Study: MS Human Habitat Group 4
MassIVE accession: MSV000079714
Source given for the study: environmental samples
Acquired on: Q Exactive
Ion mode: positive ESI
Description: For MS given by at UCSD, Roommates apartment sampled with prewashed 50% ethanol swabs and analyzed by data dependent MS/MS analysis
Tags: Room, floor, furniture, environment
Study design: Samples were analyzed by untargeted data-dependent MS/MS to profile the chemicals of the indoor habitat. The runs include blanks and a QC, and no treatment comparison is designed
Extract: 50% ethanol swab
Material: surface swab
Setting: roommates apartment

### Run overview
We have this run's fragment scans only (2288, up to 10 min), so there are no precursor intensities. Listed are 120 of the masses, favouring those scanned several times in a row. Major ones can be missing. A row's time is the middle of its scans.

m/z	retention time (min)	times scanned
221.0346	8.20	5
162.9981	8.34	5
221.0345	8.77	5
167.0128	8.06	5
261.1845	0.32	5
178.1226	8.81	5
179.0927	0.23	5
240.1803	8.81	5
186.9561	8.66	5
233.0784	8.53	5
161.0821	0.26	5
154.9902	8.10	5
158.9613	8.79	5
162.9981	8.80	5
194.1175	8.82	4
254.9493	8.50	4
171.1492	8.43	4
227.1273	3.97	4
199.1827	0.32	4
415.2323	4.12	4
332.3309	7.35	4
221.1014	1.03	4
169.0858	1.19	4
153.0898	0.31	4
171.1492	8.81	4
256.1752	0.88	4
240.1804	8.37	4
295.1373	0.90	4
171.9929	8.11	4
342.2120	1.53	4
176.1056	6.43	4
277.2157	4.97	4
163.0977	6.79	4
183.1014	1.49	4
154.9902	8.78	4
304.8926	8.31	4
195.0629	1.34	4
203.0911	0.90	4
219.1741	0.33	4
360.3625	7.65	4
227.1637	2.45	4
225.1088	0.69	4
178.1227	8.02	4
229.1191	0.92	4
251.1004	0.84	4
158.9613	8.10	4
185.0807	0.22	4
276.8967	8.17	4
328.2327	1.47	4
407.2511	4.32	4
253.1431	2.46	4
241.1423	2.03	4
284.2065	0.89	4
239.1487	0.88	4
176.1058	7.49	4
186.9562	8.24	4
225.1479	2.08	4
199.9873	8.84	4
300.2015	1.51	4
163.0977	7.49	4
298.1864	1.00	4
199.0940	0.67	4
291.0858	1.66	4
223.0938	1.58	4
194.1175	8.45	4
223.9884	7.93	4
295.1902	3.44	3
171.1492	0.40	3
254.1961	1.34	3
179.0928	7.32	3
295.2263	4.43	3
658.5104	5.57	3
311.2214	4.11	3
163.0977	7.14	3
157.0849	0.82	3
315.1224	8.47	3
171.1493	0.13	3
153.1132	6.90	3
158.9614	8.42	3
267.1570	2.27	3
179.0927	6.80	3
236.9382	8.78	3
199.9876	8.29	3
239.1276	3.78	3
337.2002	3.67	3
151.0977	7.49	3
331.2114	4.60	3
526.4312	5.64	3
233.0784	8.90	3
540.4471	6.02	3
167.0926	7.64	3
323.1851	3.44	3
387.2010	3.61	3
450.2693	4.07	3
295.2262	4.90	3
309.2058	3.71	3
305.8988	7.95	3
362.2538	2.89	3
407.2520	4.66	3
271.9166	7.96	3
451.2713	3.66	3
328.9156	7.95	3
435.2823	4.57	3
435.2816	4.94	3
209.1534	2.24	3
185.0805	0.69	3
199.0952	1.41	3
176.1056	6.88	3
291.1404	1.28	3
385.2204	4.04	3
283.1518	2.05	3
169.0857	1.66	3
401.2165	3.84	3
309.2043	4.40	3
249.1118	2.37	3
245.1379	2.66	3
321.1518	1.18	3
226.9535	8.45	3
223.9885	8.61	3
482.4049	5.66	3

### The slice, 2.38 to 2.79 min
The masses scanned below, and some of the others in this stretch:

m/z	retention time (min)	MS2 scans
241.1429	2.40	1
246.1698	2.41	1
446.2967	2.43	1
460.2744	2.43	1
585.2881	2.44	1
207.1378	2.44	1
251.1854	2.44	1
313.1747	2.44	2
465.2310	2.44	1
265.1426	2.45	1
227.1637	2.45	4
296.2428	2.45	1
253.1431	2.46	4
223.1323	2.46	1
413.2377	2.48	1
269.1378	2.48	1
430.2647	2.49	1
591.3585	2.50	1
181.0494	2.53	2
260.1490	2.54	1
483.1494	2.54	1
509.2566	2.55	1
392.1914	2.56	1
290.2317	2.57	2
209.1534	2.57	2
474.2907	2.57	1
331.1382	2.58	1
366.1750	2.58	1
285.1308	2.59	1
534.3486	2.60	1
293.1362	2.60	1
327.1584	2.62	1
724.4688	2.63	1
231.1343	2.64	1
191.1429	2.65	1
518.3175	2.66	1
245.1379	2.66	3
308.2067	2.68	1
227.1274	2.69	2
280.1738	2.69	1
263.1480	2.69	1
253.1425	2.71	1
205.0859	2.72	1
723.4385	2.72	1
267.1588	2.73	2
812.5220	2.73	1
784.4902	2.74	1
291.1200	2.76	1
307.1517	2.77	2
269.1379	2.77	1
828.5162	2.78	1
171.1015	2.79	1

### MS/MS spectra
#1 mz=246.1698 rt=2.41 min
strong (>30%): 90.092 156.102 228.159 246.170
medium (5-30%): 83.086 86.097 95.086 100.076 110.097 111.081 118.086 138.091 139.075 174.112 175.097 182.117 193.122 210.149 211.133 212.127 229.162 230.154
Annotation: Ion formula C12H24NO4+; adduct and structure open. Confidence 1.00.
Peak assignments:
m/z 83.086 C6H11+
m/z 86.097 C5H12N+
m/z 90.092 C4H12NO+
m/z 95.086 C7H11+
m/z 100.076 C5H10NO+
m/z 110.097 C7H12N+
m/z 111.081 C7H11O+
m/z 118.086 C5H12NO2+
m/z 156.102 C8H14NO2+ (loss of C4H10O2)
m/z 174.112 C8H16NO3+ (loss of C4H8O)
m/z 175.097 C8H15O4+ (loss of C4H9N)
m/z 182.117 C10H16NO2+
m/z 193.122 C12H17O2+ (loss of 2 H2O + NH3)
m/z 210.149 C12H20NO2+ (loss of 2 H2O)
m/z 211.133 C12H19O3+ (loss of H2O + NH3)
m/z 228.159 C12H22NO3+ (loss of H2O)
m/z 246.170 C12H24NO4+ precursor

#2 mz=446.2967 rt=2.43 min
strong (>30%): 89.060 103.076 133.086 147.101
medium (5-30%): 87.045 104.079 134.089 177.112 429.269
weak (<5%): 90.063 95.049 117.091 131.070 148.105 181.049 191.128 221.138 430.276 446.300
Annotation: Ion C19H44NO10+, likely [M+NH4]+ of C19H40O10; structure open. Confidence 0.99. Class: Organooxygen compounds.
Peak assignments:
m/z 87.045 C4H7O2+
m/z 89.060 C4H9O2+
m/z 103.076 C5H11O2+
m/z 147.101 C7H15O3+
m/z 177.112 C8H17O4+
m/z 429.269 C19H41O10+ (loss of NH3)
m/z 446.300 C19H44NO10+ precursor
Possible structures for C19H40O10 [M+NH4]+ (probability):
50% nonaethylene glycol monomethyl ether, COCCOCCOCCOCCOCCOCCOCCOCCOCCO
50% something else

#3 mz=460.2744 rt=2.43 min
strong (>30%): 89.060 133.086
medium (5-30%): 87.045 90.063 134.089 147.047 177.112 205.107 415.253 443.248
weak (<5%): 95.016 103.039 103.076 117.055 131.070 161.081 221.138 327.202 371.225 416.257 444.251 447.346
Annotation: Ion C19H42NO11+, likely [M+NH4]+ of C19H38O11; structure open. Confidence 0.94. Class: Carboxylic acids and derivatives.
Peak assignments:
m/z 87.045 C4H7O2+
m/z 89.060 C4H9O2+
m/z 177.112 C8H17O4+
m/z 205.107 C9H17O5+
m/z 415.253 C18H39O10+ (loss of CH3NO)
m/z 443.248 C19H39O11+ (loss of NH3)
Possible structures for C19H38O11 [M+NH4]+ (probability):
18% O=COCCOCCOCCOCCOCCOCCOCCOCCOCCO (in silico)
12% O=C(O)CCOCCOCCOCCOCCOCCOCCOCCOCCO
70% something else

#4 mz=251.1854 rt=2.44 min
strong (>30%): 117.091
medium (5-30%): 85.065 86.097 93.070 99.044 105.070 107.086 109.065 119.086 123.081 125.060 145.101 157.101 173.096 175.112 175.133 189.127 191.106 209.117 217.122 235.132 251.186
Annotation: Fragments with one fitting formula: 117.091 C6H13O2+, 86.097 C5H12N+.

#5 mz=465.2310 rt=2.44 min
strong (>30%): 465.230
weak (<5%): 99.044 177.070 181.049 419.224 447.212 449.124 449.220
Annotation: Comes out with scan 3, and the two masses fit one molecule, C19H38O11, as [M+NH4]+ there and [M+Na]+ here. The ion is then C19H38NaO11+.
Peak assignments:
m/z 99.044 C5H7O2+
m/z 177.070 C14H9+
m/z 181.049 C9H9O4+
m/z 419.224 C18H36NaO9+ (loss of CH2O2)
m/z 465.230 C19H38NaO11+ precursor

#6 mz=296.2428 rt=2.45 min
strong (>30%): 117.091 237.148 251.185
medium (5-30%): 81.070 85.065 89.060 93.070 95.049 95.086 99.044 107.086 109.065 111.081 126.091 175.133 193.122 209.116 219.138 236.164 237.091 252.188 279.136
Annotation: Precursor loses C2H7N to 251.185. Fragments with one fitting formula: 107.086 C8H11+, 95.086 C7H11+, 95.049 C6H7O+, 93.070 C7H9+, 89.060 C4H9O2+, 85.065 C5H9O+, 81.070 C6H9+. Often a marker: 89.060 (polyethylene glycol unit); isomers are possible.

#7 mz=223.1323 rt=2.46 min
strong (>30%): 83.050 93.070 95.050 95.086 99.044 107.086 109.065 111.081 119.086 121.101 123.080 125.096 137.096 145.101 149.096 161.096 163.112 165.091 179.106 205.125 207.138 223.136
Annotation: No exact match. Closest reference: Dihydroartemisinin, CC1CCC2C(C)C(O)OC3OC4(C)CCC1C32OO4 ([M+H-2H2O]+ 249.1485), shifted by -26.0157 (-C2H2). That gives C13H19O3+. Treat the relationship as a lead only.
Peak assignments:
m/z 83.050 C5H7O+
m/z 93.070 C7H9+
m/z 95.050 C6H7O+
m/z 95.086 C7H11+
m/z 99.044 C5H7O2+
m/z 107.086 C8H11+
m/z 109.065 C7H9O+
m/z 119.086 C9H11+
m/z 121.101 C9H13+
m/z 137.096 C9H13O+ (loss of C4H6O2)
m/z 145.101 C11H13+ (loss of C2H6O3)
m/z 149.096 C10H13O+ (loss of C3H6O2)
m/z 161.096 C11H13O+ (loss of C2H6O2)
m/z 163.112 C11H15O+ (loss of C2H4O2)
m/z 165.091 C10H13O2+ (loss of C3H6O)
m/z 179.106 C11H15O2+ (loss of C2H4O)

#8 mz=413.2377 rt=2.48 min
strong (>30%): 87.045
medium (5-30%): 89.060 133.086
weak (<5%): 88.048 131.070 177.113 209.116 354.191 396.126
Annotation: Ion C18H37O10+, likely [M+H]+ of C18H36O10; structure open. Confidence 0.93.
Peak assignments:
m/z 87.045 C4H7O2+
m/z 89.060 C4H9O2+
Possible structures for C18H36O10 [M+H]+ (probability):
15% CC(=O)OCCOCCOCCOCCOCCOCCOCCOCCO (in silico)
8% OCCOCCOCCOC=COCCOCCOCCOCCOCCO
7% COC(=O)CCOCCOCCOCCOCCOCCOCCOCCO
70% something else

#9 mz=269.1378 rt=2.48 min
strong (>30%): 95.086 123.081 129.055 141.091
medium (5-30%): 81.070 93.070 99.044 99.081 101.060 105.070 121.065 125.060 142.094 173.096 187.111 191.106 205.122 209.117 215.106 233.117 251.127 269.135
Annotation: Ion formula C14H21O5+; adduct and structure open. Confidence 1.00.
Peak assignments:
m/z 81.070 C6H9+
m/z 93.070 C7H9+
m/z 95.086 C7H11+
m/z 99.044 C5H7O2+
m/z 99.081 C6H11O+
m/z 101.060 C5H9O2+
m/z 105.070 C8H9+
m/z 121.065 C8H9O+
m/z 125.060 C7H9O2+
m/z 129.055 C6H9O3+
m/z 141.091 C8H13O2+
m/z 173.096 C12H13O+
m/z 187.111 C13H15O+
m/z 191.106 C12H15O2+ (loss of C2H6O3)
m/z 205.122 C13H17O2+ (loss of CH2O2 + H2O)
m/z 209.117 C12H17O3+ (loss of C2H4O2)
m/z 215.106 C14H15O2+ (loss of 3 H2O)
m/z 233.117 C14H17O3+ (loss of 2 H2O)
m/z 251.127 C14H19O4+ (loss of H2O)

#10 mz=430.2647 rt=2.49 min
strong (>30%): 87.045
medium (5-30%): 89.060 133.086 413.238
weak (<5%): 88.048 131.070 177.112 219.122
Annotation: Elutes with scan 8, and together they fit one molecule, C18H36O10, as [M+H]+ there and [M+NH4]+ here. So this ion is probably C18H40NO10+.
Peak assignments:
m/z 87.045 C4H7O2+
m/z 89.060 C4H9O2+
m/z 413.238 C18H37O10+ (loss of NH3)
Possible structures for C18H36O10 [M+NH4]+ (probability):
19% CC(=O)OCCOCCOCCOCCOCCOCCOCCOCCO (in silico)
4% OCCOCCOCCOC=COCCOCCOCCOCCOCCO
77% something else

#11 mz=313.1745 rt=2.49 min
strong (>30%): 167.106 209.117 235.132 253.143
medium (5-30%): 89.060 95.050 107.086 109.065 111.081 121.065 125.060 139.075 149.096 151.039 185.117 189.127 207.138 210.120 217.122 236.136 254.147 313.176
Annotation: Tentative formulas, best first: C15H25N2O5+, score 0.78. The first would be C15H24N2O5 as [M+H]+. If C15H25N2O5+: assigned product ions: 253.143 C14H21O4+, 235.132 C14H19O3+, 217.122 C14H17O2+, 209.117 C12H17O3+, 207.138 C13H19O2+, 189.127 C13H17O+, 185.117 C10H17O3+, 167.106 C10H15O2+, 151.039 C8H7O3+, 149.096 C10H13O+, 139.075 C8H11O2+, 125.060 C7H9O2+, 121.065 C8H9O+, 111.081 C7H11O+, 109.065 C7H9O+, 107.086 C8H11+, 95.050 C6H7O+, 89.060 C4H9O2+.

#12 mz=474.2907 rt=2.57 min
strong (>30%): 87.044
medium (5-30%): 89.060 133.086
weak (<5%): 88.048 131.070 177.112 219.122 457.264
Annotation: Ion C20H44NO11+, likely [M+NH4]+ of C20H40O11; structure open. Confidence 1.00. Class: Organooxygen compounds.
Peak assignments:
m/z 87.044 C4H7O2+
m/z 89.060 C4H9O2+
Possible structures for C20H40O11 [M+NH4]+ (probability):
23% CC(=O)OCCOCCOCCOCCOCCOCCOCCOCCOCCO (in silico)
77% something else

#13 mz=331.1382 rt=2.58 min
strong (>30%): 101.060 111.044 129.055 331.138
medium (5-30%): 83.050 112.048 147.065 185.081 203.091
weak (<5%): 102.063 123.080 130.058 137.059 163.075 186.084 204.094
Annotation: Ion formula probably C15H23O8+. Confidence 0.59.
Peak assignments:
m/z 83.050 C5H7O+
m/z 101.060 C5H9O2+
m/z 111.044 C6H7O2+
m/z 129.055 C6H9O3+
m/z 147.065 C6H11O4+
m/z 185.081 C9H13O4+
m/z 203.091 C9H15O5+
m/z 331.138 C15H23O8+ precursor

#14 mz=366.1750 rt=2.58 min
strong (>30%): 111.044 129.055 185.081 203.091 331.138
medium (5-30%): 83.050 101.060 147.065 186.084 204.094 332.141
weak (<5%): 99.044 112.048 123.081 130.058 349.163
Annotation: Ion C15H28NO9+, likely [M+NH4]+ of C15H24O9; structure open. Confidence 1.00.
Peak assignments:
m/z 83.050 C5H7O+
m/z 101.060 C5H9O2+
m/z 111.044 C6H7O2+
m/z 129.055 C6H9O3+
m/z 147.065 C6H11O4+
m/z 185.081 C9H13O4+
m/z 203.091 C9H15O5+
m/z 331.138 C15H23O8+ (loss of H2O + NH3)
Possible structures for C15H24O9 [M+NH4]+ (probability):
30% O=C(O)CCCCC(=O)OCC(CO)OC(=O)CCCCC(=O)O
10% O=C(O)CCCCC(=O)OCC(O)COC(=O)CCCCC(=O)O (in silico)
60% something else

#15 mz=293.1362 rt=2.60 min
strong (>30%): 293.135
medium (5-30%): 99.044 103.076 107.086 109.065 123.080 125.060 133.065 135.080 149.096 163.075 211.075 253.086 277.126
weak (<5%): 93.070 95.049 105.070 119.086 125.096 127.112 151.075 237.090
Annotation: Ion formula C14H22NaO5+; adduct and structure open. Another ion of the same compound would help confirm this. Confidence 0.93.
Peak assignments:
m/z 93.070 C7H9+
m/z 95.049 C6H7O+
m/z 99.044 C5H7O2+
m/z 103.076 C5H11O2+
m/z 105.070 C8H9+
m/z 107.086 C8H11+
m/z 109.065 C7H9O+
m/z 119.086 C9H11+
m/z 125.060 C7H9O2+
m/z 127.112 C8H15O+
m/z 133.065 C9H9O+
m/z 135.080 C9H11O+
m/z 149.096 C10H13O+
m/z 151.075 C9H11O2+
m/z 163.075 C10H11O2+
m/z 293.135 C14H22NaO5+ precursor

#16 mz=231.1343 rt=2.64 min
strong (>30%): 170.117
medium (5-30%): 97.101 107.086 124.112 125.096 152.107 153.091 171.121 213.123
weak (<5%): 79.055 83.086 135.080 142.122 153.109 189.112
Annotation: Ion C10H19N2O4+, likely [M+H]+ of C10H18N2O4; structure open. Confidence 0.97. Class: Fatty Acyls.
Peak assignments:
m/z 97.101 C7H13+
m/z 107.086 C8H11+
m/z 124.112 C8H14N+
m/z 135.080 C9H11O+
m/z 152.107 C9H14NO+ (loss of CH5NO3)
m/z 153.091 C9H13O2+ (loss of CH6N2O2)
m/z 170.117 C9H16NO2+ (loss of CH3NO2)
m/z 189.112 C9H17O4+ (loss of CH2N2)
m/z 213.123 C10H17N2O3+ (loss of H2O)
Possible structures for C10H18N2O4 [M+H]+ (probability):
22% NC(=O)NC(=O)CCCCCCCC(=O)O (in silico)
78% something else

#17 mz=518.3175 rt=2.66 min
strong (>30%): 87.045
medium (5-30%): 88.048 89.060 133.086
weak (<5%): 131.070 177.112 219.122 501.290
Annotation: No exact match. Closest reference: undecaethylene glycol, OCCOCCOCCOCCOCCOCCOCCOCCOCCOCCOCCO ([M+NH4]+ 520.3328), shifted by -2.0157 (-H2). So [M+NH4]+ of C22H44O12. Reads as two fewer hydrogens (one more ring or double bond). The formula is firmer than the structure.
Peak assignments:
m/z 87.045 C4H7O2+
m/z 89.060 C4H9O2+
m/z 131.070 C6H11O3+
m/z 177.112 C8H17O4+
m/z 219.122 C10H19O5+
m/z 501.290 C22H45O12+ (loss of NH3)

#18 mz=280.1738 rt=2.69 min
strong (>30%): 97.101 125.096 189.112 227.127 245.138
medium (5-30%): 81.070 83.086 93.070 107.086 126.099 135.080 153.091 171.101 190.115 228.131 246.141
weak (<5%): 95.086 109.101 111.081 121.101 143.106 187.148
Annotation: Ion C12H26NO6+, likely [M+NH4]+ of C12H22O6; structure open. Confidence 0.99.
Peak assignments:
m/z 81.070 C6H9+
m/z 83.086 C6H11+
m/z 93.070 C7H9+
m/z 97.101 C7H13+
m/z 107.086 C8H11+
m/z 135.080 C9H11O+
m/z 153.091 C9H13O2+
m/z 171.101 C9H15O3+
m/z 189.112 C9H17O4+ (loss of C3H9NO2)
m/z 227.127 C12H19O4+ (loss of 2 H2O + NH3)
m/z 245.138 C12H21O5+ (loss of H2O + NH3)

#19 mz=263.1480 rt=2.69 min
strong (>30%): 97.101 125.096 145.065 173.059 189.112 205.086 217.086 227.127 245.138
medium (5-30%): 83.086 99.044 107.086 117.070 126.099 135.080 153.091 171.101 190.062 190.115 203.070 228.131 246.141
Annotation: Appears at about the same time as scan 18, and together they fit one molecule, C12H22O6, as [M+NH4]+ there and [M+H]+ here. The ion is then C12H23O6+.
Peak assignments:
m/z 83.086 C6H11+
m/z 97.101 C7H13+
m/z 99.044 C5H7O2+
m/z 107.086 C8H11+
m/z 117.070 C9H9+
m/z 135.080 C9H11O+
m/z 145.065 C10H9O+
m/z 153.091 C9H13O2+
m/z 171.101 C9H15O3+ (loss of C3H8O3)
m/z 189.112 C9H17O4+ (loss of C3H6O2)
m/z 227.127 C12H19O4+ (loss of 2 H2O)
m/z 245.138 C12H21O5+ (loss of H2O)

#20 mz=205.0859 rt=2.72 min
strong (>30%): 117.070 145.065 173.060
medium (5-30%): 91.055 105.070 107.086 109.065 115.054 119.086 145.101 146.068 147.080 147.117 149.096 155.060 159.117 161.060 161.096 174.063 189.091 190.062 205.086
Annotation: Ion formula C12H13O3+; adduct and structure open. Confidence 1.00.
Peak assignments:
m/z 91.055 C7H7+
m/z 105.070 C8H9+
m/z 107.086 C8H11+ (loss of C4H2O3)
m/z 109.065 C7H9O+ (loss of C5H4O2)
m/z 115.054 C9H7+ (loss of C3H6O3)
m/z 117.070 C9H9+ (loss of C3H4O3)
m/z 119.086 C9H11+ (loss of C3H2O3)
m/z 145.065 C10H9O+ (loss of C2H4O2)
m/z 147.080 C10H11O+ (loss of C2H2O2)
m/z 149.096 C10H13O+ (loss of C2O2)
m/z 161.060 C10H9O2+ (loss of C2H4O)
m/z 161.096 C11H13O+ (loss of CO2)
m/z 173.060 C11H9O2+ (loss of CH4O)
m/z 190.062 C11H10O3+•
m/z 205.086 C12H13O3+ precursor

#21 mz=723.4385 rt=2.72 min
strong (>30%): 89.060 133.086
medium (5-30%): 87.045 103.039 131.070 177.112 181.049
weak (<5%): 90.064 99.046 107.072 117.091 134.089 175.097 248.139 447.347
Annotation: C32H66O17, seen as [M+H]+; assigned to HO-PEG16-OH, OCCOCCOCCOCCOCCOCCOCCOCCOCCOCCOCCOCCOCCOCCOCCOCCO. Confidence 0.93. Class: Organooxygen compounds.
Peak assignments:
m/z 87.045 C4H7O2+
m/z 89.060 C4H9O2+ from *CCOCCO
m/z 103.039 C4H7O3+
m/z 131.070 C6H11O3+
m/z 177.112 C8H17O4+ from *CCOCCOCCOCCO
m/z 181.049 C9H9O4+
Possible structures for C32H66O17 [M+H]+ (probability):
93% HO-PEG16-OH, OCCOCCOCCOCCOCCOCCOCCOCCOCCOCCOCCOCCOCCOCCOCCOCCO
7% something else

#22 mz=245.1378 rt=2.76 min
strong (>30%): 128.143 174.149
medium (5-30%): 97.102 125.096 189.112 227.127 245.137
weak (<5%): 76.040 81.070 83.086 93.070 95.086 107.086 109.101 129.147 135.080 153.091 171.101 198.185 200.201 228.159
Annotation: Ion formula C12H21O5+; adduct and structure open. Another ion of the same compound would help confirm this. Much of the strong signal is not assigned to this ion.

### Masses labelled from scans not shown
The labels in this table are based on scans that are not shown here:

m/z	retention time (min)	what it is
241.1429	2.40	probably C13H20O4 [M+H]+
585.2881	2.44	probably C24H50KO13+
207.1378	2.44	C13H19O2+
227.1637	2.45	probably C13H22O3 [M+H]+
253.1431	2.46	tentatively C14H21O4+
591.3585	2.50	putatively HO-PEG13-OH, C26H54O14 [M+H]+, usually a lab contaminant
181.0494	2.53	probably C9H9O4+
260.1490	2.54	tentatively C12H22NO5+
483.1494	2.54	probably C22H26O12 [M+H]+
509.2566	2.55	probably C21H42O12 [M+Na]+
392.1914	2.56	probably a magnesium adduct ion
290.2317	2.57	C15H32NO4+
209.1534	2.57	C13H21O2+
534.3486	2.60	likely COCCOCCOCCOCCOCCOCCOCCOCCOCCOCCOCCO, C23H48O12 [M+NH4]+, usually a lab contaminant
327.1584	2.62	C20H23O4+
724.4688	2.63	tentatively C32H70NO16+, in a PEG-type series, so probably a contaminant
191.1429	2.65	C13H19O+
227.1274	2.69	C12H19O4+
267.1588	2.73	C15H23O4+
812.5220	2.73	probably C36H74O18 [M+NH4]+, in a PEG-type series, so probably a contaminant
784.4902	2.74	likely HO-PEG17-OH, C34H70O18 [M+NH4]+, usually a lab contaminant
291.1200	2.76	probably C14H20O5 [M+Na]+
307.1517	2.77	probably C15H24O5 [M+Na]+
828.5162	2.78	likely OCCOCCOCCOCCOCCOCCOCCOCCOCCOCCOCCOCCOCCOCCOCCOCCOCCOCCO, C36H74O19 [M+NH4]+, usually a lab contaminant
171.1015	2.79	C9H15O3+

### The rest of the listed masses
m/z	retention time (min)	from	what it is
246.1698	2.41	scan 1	C12H24NO4+
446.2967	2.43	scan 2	probably C19H40O10 [M+NH4]+, in a PEG-type series, so probably a contaminant
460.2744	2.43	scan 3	probably C19H38O11 [M+NH4]+
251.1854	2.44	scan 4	not assigned
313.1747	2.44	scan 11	not assigned
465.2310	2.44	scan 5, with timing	probably [M+Na]+ of the molecule that gives 460.2744 (C19H38O11)
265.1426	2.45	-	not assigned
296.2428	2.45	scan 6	not assigned
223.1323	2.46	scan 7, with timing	probably [M+H-H2O]+ of the molecule that gives 241.1429 (C13H20O4)
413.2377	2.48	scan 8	probably C18H36O10 [M+H]+
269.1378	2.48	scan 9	C14H21O5+
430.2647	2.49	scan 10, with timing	probably [M+NH4]+ of the molecule that gives 413.2377 (C18H36O10)
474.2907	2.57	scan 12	probably C20H40O11 [M+NH4]+, in a PEG-type series, so probably a contaminant
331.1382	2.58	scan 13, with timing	probably [M+H-H2O]+ of the molecule that gives 366.1750 (C15H24O9)
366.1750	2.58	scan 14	probably C15H24O9 [M+NH4]+
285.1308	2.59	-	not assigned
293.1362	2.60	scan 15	probably C14H22NaO5+
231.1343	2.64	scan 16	probably C10H18N2O4 [M+H]+
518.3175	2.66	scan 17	probably C22H44O12 [M+NH4]+, in a PEG-type series, so probably a contaminant
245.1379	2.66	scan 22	probably C12H21O5+ (the spectrum may be mixed)
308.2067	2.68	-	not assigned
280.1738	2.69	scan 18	probably C12H22O6 [M+NH4]+
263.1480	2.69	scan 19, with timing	probably [M+H]+ of the molecule that gives 280.1738 (C12H22O6)
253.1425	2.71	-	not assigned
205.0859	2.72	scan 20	C12H13O3+
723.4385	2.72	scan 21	HO-PEG16-OH, C32H66O17 [M+H]+, usually a lab contaminant
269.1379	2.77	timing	probably [M+H]+ of the molecule that gives 291.1200 (C14H20O5)

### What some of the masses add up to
- At 2.40 min, 2 masses probably come from one molecule, C13H20O4: 241.1429 [M+H]+ and 223.1323 [M+H-H2O]+.
- At 2.43 min, 2 masses probably come from one molecule, C19H38O11: 460.2744 [M+NH4]+ and 465.2310 [M+Na]+.
- At 2.48 min, 2 masses probably come from one molecule, C18H36O10: 413.2377 [M+H]+ and 430.2647 [M+NH4]+.
- At 2.58 min, 2 masses probably come from one molecule, C15H24O9: 366.1750 [M+NH4]+ and 331.1382 [M+H-H2O]+.
- At 2.69 min, 2 masses probably come from one molecule, C12H22O6: 280.1738 [M+NH4]+ and 263.1480 [M+H]+.
- At 2.76 min, 2 masses probably come from one molecule, C14H20O5: 291.1200 [M+Na]+ and 269.1379 [M+H]+.